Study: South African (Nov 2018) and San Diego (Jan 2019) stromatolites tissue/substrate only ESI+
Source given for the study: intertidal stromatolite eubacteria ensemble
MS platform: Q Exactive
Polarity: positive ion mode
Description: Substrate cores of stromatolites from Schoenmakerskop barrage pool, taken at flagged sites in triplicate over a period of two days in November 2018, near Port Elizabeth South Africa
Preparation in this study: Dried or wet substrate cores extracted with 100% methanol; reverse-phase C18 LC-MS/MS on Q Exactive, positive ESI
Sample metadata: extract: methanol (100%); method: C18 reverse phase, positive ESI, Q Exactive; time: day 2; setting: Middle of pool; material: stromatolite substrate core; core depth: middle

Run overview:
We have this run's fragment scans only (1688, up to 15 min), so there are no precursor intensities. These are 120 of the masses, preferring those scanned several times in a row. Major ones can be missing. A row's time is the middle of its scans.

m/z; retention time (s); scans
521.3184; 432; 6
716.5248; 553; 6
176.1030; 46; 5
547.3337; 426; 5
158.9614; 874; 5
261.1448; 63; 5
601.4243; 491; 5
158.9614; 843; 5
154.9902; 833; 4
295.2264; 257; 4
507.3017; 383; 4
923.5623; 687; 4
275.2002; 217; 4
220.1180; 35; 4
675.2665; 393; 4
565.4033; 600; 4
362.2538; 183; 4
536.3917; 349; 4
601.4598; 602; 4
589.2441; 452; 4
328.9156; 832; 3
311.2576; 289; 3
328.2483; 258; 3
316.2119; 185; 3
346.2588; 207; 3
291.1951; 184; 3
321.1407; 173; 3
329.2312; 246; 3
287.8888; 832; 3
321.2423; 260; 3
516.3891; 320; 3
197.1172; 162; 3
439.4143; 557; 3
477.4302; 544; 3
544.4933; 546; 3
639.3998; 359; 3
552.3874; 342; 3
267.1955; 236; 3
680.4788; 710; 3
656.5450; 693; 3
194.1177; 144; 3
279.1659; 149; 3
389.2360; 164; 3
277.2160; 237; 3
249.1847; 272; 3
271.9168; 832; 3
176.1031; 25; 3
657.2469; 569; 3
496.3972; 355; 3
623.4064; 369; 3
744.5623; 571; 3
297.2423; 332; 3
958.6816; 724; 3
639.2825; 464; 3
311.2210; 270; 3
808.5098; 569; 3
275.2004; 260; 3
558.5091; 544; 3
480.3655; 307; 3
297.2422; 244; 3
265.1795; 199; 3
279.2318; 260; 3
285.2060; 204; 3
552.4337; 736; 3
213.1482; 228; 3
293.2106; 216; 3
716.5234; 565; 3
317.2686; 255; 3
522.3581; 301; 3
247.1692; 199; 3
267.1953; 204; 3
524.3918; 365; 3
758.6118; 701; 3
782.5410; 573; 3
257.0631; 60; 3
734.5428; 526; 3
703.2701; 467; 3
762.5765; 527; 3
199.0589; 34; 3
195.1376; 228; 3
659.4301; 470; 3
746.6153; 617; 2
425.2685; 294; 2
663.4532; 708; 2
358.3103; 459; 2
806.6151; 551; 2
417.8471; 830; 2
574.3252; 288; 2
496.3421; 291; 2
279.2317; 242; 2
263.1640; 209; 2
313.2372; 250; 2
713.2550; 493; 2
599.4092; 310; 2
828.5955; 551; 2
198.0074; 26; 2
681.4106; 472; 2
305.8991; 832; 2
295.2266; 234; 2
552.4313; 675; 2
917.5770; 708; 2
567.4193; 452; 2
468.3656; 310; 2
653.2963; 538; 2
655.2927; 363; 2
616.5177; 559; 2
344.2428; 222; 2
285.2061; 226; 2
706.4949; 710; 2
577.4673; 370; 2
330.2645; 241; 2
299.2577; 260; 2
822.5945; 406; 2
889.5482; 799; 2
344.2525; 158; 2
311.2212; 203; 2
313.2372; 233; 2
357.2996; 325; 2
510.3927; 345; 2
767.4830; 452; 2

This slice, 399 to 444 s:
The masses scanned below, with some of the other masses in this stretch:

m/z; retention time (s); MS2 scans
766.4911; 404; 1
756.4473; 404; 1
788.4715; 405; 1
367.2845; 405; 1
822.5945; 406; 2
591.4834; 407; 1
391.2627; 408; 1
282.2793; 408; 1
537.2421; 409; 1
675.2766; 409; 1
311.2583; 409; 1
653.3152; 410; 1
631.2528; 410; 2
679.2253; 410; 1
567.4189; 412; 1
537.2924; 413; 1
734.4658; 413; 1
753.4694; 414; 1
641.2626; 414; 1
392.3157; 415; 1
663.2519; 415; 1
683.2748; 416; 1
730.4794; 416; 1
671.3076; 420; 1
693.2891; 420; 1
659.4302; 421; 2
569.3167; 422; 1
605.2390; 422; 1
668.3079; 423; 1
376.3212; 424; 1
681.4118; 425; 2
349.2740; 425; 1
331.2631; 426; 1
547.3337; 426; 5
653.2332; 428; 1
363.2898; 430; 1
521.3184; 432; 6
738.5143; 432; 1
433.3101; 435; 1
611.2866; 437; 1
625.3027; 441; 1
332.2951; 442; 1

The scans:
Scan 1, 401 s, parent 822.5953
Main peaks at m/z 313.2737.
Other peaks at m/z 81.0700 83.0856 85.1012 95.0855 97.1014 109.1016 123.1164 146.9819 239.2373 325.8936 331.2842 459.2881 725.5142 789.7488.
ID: Fragments with one fitting formula: 95.0855 C7H11+, 81.0700 C6H9+.

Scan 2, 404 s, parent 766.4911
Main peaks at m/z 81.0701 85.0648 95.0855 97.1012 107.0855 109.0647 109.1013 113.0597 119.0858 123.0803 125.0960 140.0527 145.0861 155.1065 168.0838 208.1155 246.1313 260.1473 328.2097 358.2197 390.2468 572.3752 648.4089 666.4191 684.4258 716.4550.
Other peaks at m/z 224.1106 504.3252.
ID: Fragments with one fitting formula: 155.1065 C9H15O2+, 145.0861 C7H13O3+, 125.0960 C8H13O+, 123.0803 C8H11O+, 119.0858 C9H11+, 113.0597 C6H9O2+, 109.1013 C8H13+, 109.0647 C7H9O+, 107.0855 C8H11+, 97.1012 C7H13+, 95.0855 C7H11+, 85.0648 C5H9O+, 81.0701 C6H9+.

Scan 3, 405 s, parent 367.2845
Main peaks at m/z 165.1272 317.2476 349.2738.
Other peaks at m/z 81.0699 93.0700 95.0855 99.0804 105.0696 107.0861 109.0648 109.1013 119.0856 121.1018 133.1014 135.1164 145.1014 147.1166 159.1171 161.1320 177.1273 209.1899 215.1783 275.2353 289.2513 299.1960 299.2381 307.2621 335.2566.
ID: Ion formula C22H39O4+; adduct and structure open. Confidence 0.99.
Assigned peaks: 81.0699 C6H9+; 93.0700 C7H9+; 95.0855 C7H11+; 99.0804 C6H11O+; 105.0696 C8H9+; 107.0861 C8H11+; 109.0648 C7H9O+; 109.1013 C8H13+; 119.0856 C9H11+; 133.1014 C10H13+; 135.1164 C10H15+; 145.1014 C11H13+; 147.1166 C11H15+; 159.1171 C12H15+; 161.1320 C12H17+; 165.1272 C11H17O+; 177.1273 C12H17O+; 209.1899 C14H25O+; 289.2513 C20H33O+ (C2H6O3 lost); 299.2381 C21H31O+; 307.2621 C20H35O2+ (C2H4O2 lost); 317.2476 C21H33O2+; 335.2566 C21H35O3+ (CH4O lost); 349.2738 C22H37O3+ (H2O lost)

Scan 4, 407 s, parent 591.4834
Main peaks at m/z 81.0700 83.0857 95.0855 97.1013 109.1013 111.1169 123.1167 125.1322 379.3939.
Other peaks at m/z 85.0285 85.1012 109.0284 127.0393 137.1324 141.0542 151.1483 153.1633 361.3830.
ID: Likely formula C33H66O8 ([M+H]+, ion C33H67O8+). Confidence 0.96.
Assigned peaks: 81.0700 C6H9+; 83.0857 C6H11+; 85.0285 C4H5O2+; 85.1012 C6H13+; 95.0855 C7H11+; 97.1013 C7H13+; 109.0284 C6H5O2+; 109.1013 C8H13+; 111.1169 C8H15+; 123.1167 C9H15+; 125.1322 C9H17+; 127.0393 C6H7O3+; 137.1324 C10H17+; 141.0542 C7H9O3+; 151.1483 C11H19+; 153.1633 C11H21+; 379.3939 C26H51O+

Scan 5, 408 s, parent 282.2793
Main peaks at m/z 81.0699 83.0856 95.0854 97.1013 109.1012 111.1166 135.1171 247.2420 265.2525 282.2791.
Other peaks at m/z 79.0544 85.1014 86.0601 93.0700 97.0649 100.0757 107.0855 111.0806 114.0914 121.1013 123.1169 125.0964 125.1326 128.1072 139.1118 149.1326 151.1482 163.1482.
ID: C18H35NO, seen as [M+H]+: FA 18:1 amide. (fatty acid amide).
Assigned peaks: 81.0699 C6H9+; 83.0856 C6H11+; 85.1014 C6H13+; 86.0601 C4H8NO+; 93.0700 C7H9+; 95.0854 C7H11+; 97.0649 C6H9O+; 97.1013 C7H13+; 100.0757 C5H10NO+; 107.0855 C8H11+; 109.1012 C8H13+; 111.0806 C7H11O+; 111.1166 C8H15+; 114.0914 C6H12NO+; 123.1169 C9H15+; 125.0964 C8H13O+; 125.1326 C9H17+; 128.1072 C7H14NO+; 135.1171 C10H15+; 139.1118 C9H15O+; 149.1326 C11H17+; 151.1482 C11H19+; 247.2420 C18H31+ (H2O + NH3 lost); 265.2525 C18H33O+ (NH3 lost); 282.2791 precursor

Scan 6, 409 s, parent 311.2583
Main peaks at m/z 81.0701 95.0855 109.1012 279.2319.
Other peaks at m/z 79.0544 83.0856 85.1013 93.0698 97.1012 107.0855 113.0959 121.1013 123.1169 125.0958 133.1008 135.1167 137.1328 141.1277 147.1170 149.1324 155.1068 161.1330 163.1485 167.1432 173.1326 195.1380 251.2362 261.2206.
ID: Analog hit: FA 18:2;O | [M+H]+ | delta +14.0157 | +CH2. Likely C19H34O3, observed as [M+H]+. Reads as one more CH2 (methylated form or homolog). The formula is firmer than the structure.
Assigned peaks: 79.0544 C6H7+; 81.0701 C6H9+; 83.0856 C6H11+; 93.0698 C7H9+; 95.0855 C7H11+; 97.1012 C7H13+; 107.0855 C8H11+; 109.1012 C8H13+; 113.0959 C7H13O+; 123.1169 C9H15+; 125.0958 C8H13O+; 133.1008 C10H13+; 135.1167 C10H15+; 137.1328 C10H17+; 141.1277 C9H17O+; 147.1170 C11H15+; 149.1324 C11H17+; 155.1068 C9H15O2+; 161.1330 C12H17+; 163.1485 C12H19+; 167.1432 C11H19O+; 195.1380 C12H19O2+; 251.2362 C17H31O+ (C2H4O2 lost); 261.2206 C18H29O+; 279.2319 C18H31O2+ (CH4O lost)

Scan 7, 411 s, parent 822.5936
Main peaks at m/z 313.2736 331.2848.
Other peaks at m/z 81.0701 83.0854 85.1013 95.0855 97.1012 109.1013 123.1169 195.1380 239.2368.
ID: Fragments with one fitting formula: 109.1013 C8H13+, 95.0855 C7H11+, 85.1013 C6H13+, 83.0854 C6H11+, 81.0701 C6H9+.

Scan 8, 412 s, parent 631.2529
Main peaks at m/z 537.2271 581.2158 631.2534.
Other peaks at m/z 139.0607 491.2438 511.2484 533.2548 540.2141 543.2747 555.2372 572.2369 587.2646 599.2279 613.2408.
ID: Best ion formula, uncertain: C35H36N4NaO6+. Another ion of the same compound would help confirm this. Confidence 0.71.
Assigned peaks: 533.2548 C33H33N4O3+ (C2H3NaO3 lost); 587.2646 C34H36N4NaO4+ (CO2 lost); 599.2279 C34H32N4NaO5+ (CH4O lost); 613.2408 C35H34N4NaO5+ (H2O lost); 631.2534 precursor

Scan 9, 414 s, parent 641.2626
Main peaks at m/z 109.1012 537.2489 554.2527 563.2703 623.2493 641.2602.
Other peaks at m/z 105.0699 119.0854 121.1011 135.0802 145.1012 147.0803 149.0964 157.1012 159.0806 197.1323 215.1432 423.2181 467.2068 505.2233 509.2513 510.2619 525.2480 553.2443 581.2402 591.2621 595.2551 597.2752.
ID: Best ion formula, uncertain: C35H37N4O8+. Confidence 0.76.
Assigned peaks: 105.0699 C8H9+; 109.1012 C8H13+; 119.0854 C9H11+; 135.0802 C9H11O+; 145.1012 C11H13+; 147.0803 C10H11O+; 149.0964 C10H13O+; 157.1012 C12H13+; 159.0806 C11H11O+; 197.1323 C15H17+; 215.1432 C15H19O+; 553.2443 C32H33N4O5+ (C3H4O3 lost); 554.2527 C34H36NO6+ (CHN3O2 lost); 581.2402 C33H33N4O6+ (C2H4O2 lost); 595.2551 C34H35N4O6+ (CH2O2 lost); 623.2493 C35H35N4O7+ (H2O lost); 641.2602 precursor

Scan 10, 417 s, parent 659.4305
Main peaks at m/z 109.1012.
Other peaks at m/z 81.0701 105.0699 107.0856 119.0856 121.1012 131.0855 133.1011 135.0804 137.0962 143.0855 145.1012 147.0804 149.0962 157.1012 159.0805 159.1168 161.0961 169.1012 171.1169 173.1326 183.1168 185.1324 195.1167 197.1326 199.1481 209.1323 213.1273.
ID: Putatively Fucoxanthin (C42H58O6, [M+H]+): CC(=O)OC1CC(C)(C)C(=C=CC(C)=CC=CC(C)=CC=CC=C(C)C=CC=C(C)C(=O)CC23OC2(C)CC(O)CC3(C)C)C(C)(O)C1. Class: Lipids and lipid-like molecules / Prenol lipids.
Assigned peaks: 81.0701 C6H9+; 105.0699 C8H9+; 107.0856 C8H11+; 109.1012 C8H13+; 119.0856 C9H11+; 131.0855 C10H11+; 133.1011 C10H13+; 135.0804 C9H11O+; 137.0962 C9H13O+; 143.0855 C11H11+; 145.1012 C11H13+; 147.0804 C10H11O+; 149.0962 C10H13O+; 157.1012 C12H13+; 159.0805 C11H11O+; 159.1168 C12H15+; 161.0961 C11H13O+; 169.1012 C13H13+; 171.1169 C13H15+; 173.1326 C13H17+; 183.1168 C14H15+; 185.1324 C14H17+; 195.1167 C15H15+; 197.1326 C15H17+; 199.1481 C15H19+; 209.1323 C16H17+; 213.1273 C15H17O+

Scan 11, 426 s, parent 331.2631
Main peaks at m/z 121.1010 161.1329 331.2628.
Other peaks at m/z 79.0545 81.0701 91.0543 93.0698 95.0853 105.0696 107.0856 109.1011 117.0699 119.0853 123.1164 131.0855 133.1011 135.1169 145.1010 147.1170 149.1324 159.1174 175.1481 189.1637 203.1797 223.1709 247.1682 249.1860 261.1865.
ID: Ion formula C22H35O2+; adduct and structure open. Confidence 1.00. Class: Fatty Acyls.
Assigned peaks: 79.0545 C6H7+; 81.0701 C6H9+; 91.0543 C7H7+; 93.0698 C7H9+; 95.0853 C7H11+; 105.0696 C8H9+; 107.0856 C8H11+; 109.1011 C8H13+; 117.0699 C9H9+; 119.0853 C9H11+; 123.1164 C9H15+; 131.0855 C10H11+; 133.1011 C10H13+; 135.1169 C10H15+; 145.1010 C11H13+; 147.1170 C11H15+; 149.1324 C11H17+; 159.1174 C12H15+; 161.1329 C12H17+; 175.1481 C13H19+; 189.1637 C14H21+; 203.1797 C15H23+; 247.1682 C16H23O2+ (C6H12 lost); 331.2628 precursor

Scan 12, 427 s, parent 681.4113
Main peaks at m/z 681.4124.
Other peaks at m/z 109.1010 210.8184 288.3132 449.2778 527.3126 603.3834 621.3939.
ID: Elutes with scan 10, and together they fit one molecule, C42H58O6, as [M+H]+ there and [M+Na]+ here. [M+Na]+ of C42H58O6; probably Fucoxanthin, CC(=O)OC1CC(C)(C)C(=C=CC(C)=CC=CC(C)=CC=CC=C(C)C=CC=C(C)C(=O)CC23OC2(C)CC(O)CC3(C)C)C(C)(O)C1 or a near isomer. Confidence 0.84. Class: Prenol lipids.
Chance of each structure for C42H58O6 [M+Na]+: Fucoxanthin, CC(=O)OC1CC(C)(C)C(=C=CC(C)=CC=CC(C)=CC=CC=C(C)C=CC=C(C)C(=O)CC23OC2(C)CC(O)CC3(C)C)C(C)(O)C1: 23%; CC(=O)OC1CC(C)(C)C(=CCC(C)=CC=CC(C)=CC=CC=C(C)C=CC=C(C)C(=O)CC23OC2(C)CC(O)CC32CC2)C(C)(O)C1: 6%; CC(=O)OC1CC(C)(C)C(=CCC(C)=CC=CC(C)=CC=CC=C(C)C=CC=C(C)C(=O)CC23OC2(C)CC(O)C2CC23C)C(C)(O)C1: 5%; CC(=O)OC1CC(O)C(=C=C(C)C(C)=CC=CC(C)=CC=CC=C(C)C=CC=C(C)C(=O)CC23OC2(C)CC(O)CC3(C)C)C(C)(C)C1: 5%; CC(=O)OC1CC(C)(C)C2(C=CC(C)=CC=CC(C)=CC=CC=C(C)C=CC=C(C)C(=O)CC34OC3(C)CC(O)CC4(C)C)OC2(C)C1: 5%; something else: 56%
Assigned peaks: 109.1010 C8H13+; 527.3126 C33H44NaO4+; 681.4124 precursor

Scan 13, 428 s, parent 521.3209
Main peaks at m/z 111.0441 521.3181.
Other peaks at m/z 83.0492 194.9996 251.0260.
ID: Fragments with one fitting formula: 111.0441 C6H7O2+, 83.0492 C5H7O+.

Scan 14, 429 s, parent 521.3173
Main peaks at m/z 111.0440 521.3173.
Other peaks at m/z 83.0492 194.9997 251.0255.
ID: Fragments with one fitting formula: 111.0440 C6H7O2+, 83.0492 C5H7O+.

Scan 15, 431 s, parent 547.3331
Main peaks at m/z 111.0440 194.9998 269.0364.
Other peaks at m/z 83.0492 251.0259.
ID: Fragments with one fitting formula: 111.0440 C6H7O2+. Ranked ion formulas (unconfirmed): C35H48O3P+ 0.82. The first would be C35H47O3P as [M+H]+.

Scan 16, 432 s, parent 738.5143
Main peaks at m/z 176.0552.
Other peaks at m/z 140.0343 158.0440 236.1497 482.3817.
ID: Best ion formula, uncertain: C41H72NO10+. Confidence 0.75.
Assigned peaks: 140.0343 C6H6NO3+; 158.0440 C6H8NO4+; 176.0552 C6H10NO5+; 236.1497 C10H22NO5+

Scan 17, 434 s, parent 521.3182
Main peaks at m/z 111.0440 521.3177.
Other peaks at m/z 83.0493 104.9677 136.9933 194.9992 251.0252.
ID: Fragments with one fitting formula: 111.0440 C6H7O2+, 83.0493 C5H7O+.

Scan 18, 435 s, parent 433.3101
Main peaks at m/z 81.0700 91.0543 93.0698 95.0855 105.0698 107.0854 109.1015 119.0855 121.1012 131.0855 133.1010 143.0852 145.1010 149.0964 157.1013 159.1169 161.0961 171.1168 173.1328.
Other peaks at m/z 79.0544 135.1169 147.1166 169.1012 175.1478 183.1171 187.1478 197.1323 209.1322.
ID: Ion formula C30H41O2+; adduct and structure open. Confidence 0.99.
Assigned peaks: 79.0544 C6H7+; 81.0700 C6H9+; 91.0543 C7H7+; 93.0698 C7H9+; 95.0855 C7H11+; 105.0698 C8H9+; 107.0854 C8H11+; 109.1015 C8H13+; 119.0855 C9H11+; 131.0855 C10H11+; 133.1010 C10H13+; 135.1169 C10H15+; 143.0852 C11H11+; 145.1010 C11H13+; 147.1166 C11H15+; 149.0964 C10H13O+; 157.1013 C12H13+; 159.1169 C12H15+; 161.0961 C11H13O+; 169.1012 C13H13+; 171.1168 C13H15+; 173.1328 C13H17+; 175.1478 C13H19+; 183.1171 C14H15+; 187.1478 C14H19+; 197.1323 C15H17+; 209.1322 C16H17+

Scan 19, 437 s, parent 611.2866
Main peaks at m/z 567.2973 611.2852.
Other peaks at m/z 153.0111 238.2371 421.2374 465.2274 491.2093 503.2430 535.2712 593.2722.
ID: Likely formula C35H38N4O6 ([M+H]+, ion C35H39N4O6+). Confidence 0.98. Class: Tetrapyrroles and derivatives.
Chance of each structure for C35H38N4O6 [M+H]+: CCC1c2cc3[nH]c4c(c3C)C(=O)C(C(=O)O)c4c3nc(cc4[nH]c(cc(n2)C1C)c(C(C)=O)c4C)C(C)C3CCC(=O)OC: 19%; CCC1c2cc3[nH]c4c(c3C)C(=O)C(C(=O)OC)c4c3nc(cc4[nH]c(cc(n2)C1C)c(C(C)=O)c4C)C(C)C3CCC(=O)O: 4%; something else: 77%
Assigned peaks: 535.2712 C33H35N4O3+ (C2H4O3 lost); 567.2973 C34H39N4O4+ (CO2 lost); 611.2852 precursor

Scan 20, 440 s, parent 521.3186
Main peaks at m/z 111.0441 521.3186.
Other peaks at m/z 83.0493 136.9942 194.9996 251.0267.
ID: Fragments with one fitting formula: 111.0441 C6H7O2+, 83.0493 C5H7O+.

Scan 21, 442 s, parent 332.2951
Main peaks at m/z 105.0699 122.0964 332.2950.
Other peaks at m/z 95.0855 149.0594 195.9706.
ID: Likely formula C22H37NO ([M+H]+, ion C22H38NO+). Confidence 0.98. Class: Fatty Acyls.
Assigned peaks: 95.0855 C7H11+; 105.0699 C8H9+; 122.0964 C8H12N+; 332.2950 precursor

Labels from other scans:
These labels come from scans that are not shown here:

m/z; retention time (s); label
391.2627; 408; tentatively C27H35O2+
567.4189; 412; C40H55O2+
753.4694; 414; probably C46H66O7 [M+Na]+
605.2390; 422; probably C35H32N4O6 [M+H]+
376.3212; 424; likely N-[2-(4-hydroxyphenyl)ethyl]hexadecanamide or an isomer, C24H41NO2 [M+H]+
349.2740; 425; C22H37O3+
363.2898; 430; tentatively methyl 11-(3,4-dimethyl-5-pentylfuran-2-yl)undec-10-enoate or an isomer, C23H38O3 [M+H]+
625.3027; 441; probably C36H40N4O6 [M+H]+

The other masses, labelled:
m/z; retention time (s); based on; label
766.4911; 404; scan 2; unknown
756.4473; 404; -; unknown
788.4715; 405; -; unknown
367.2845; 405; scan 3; C22H39O4+
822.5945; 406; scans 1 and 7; unknown
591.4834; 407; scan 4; probably C33H66O8 [M+H]+
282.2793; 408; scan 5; putatively FA 18:1 amide, C18H35NO [M+H]+, usually a lab contaminant
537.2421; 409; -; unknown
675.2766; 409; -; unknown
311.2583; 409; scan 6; probably C19H34O3 [M+H]+
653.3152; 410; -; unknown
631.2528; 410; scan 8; tentatively C35H36N4NaO6+
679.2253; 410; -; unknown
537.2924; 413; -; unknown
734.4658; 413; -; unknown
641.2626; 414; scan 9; tentatively C35H37N4O8+
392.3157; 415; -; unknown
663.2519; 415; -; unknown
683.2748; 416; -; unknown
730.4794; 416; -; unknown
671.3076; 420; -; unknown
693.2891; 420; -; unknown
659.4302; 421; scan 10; putatively Fucoxanthin, C42H58O6 [M+H]+
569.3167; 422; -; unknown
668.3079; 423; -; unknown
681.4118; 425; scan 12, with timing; probably [M+Na]+ of the molecule that gives 659.4302 (putatively Fucoxanthin)
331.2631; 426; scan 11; C22H35O2+
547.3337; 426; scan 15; unknown
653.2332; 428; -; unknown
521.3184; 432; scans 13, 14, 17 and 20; unknown
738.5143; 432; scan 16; tentatively C41H72NO10+
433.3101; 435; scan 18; C30H41O2+
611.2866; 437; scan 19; probably C35H38N4O6 [M+H]+
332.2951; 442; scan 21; probably C22H37NO [M+H]+

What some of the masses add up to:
- At 421 s, 2 masses probably come from one molecule, putatively Fucoxanthin (C42H58O6): 659.4302 [M+H]+ and 681.4118 [M+Na]+.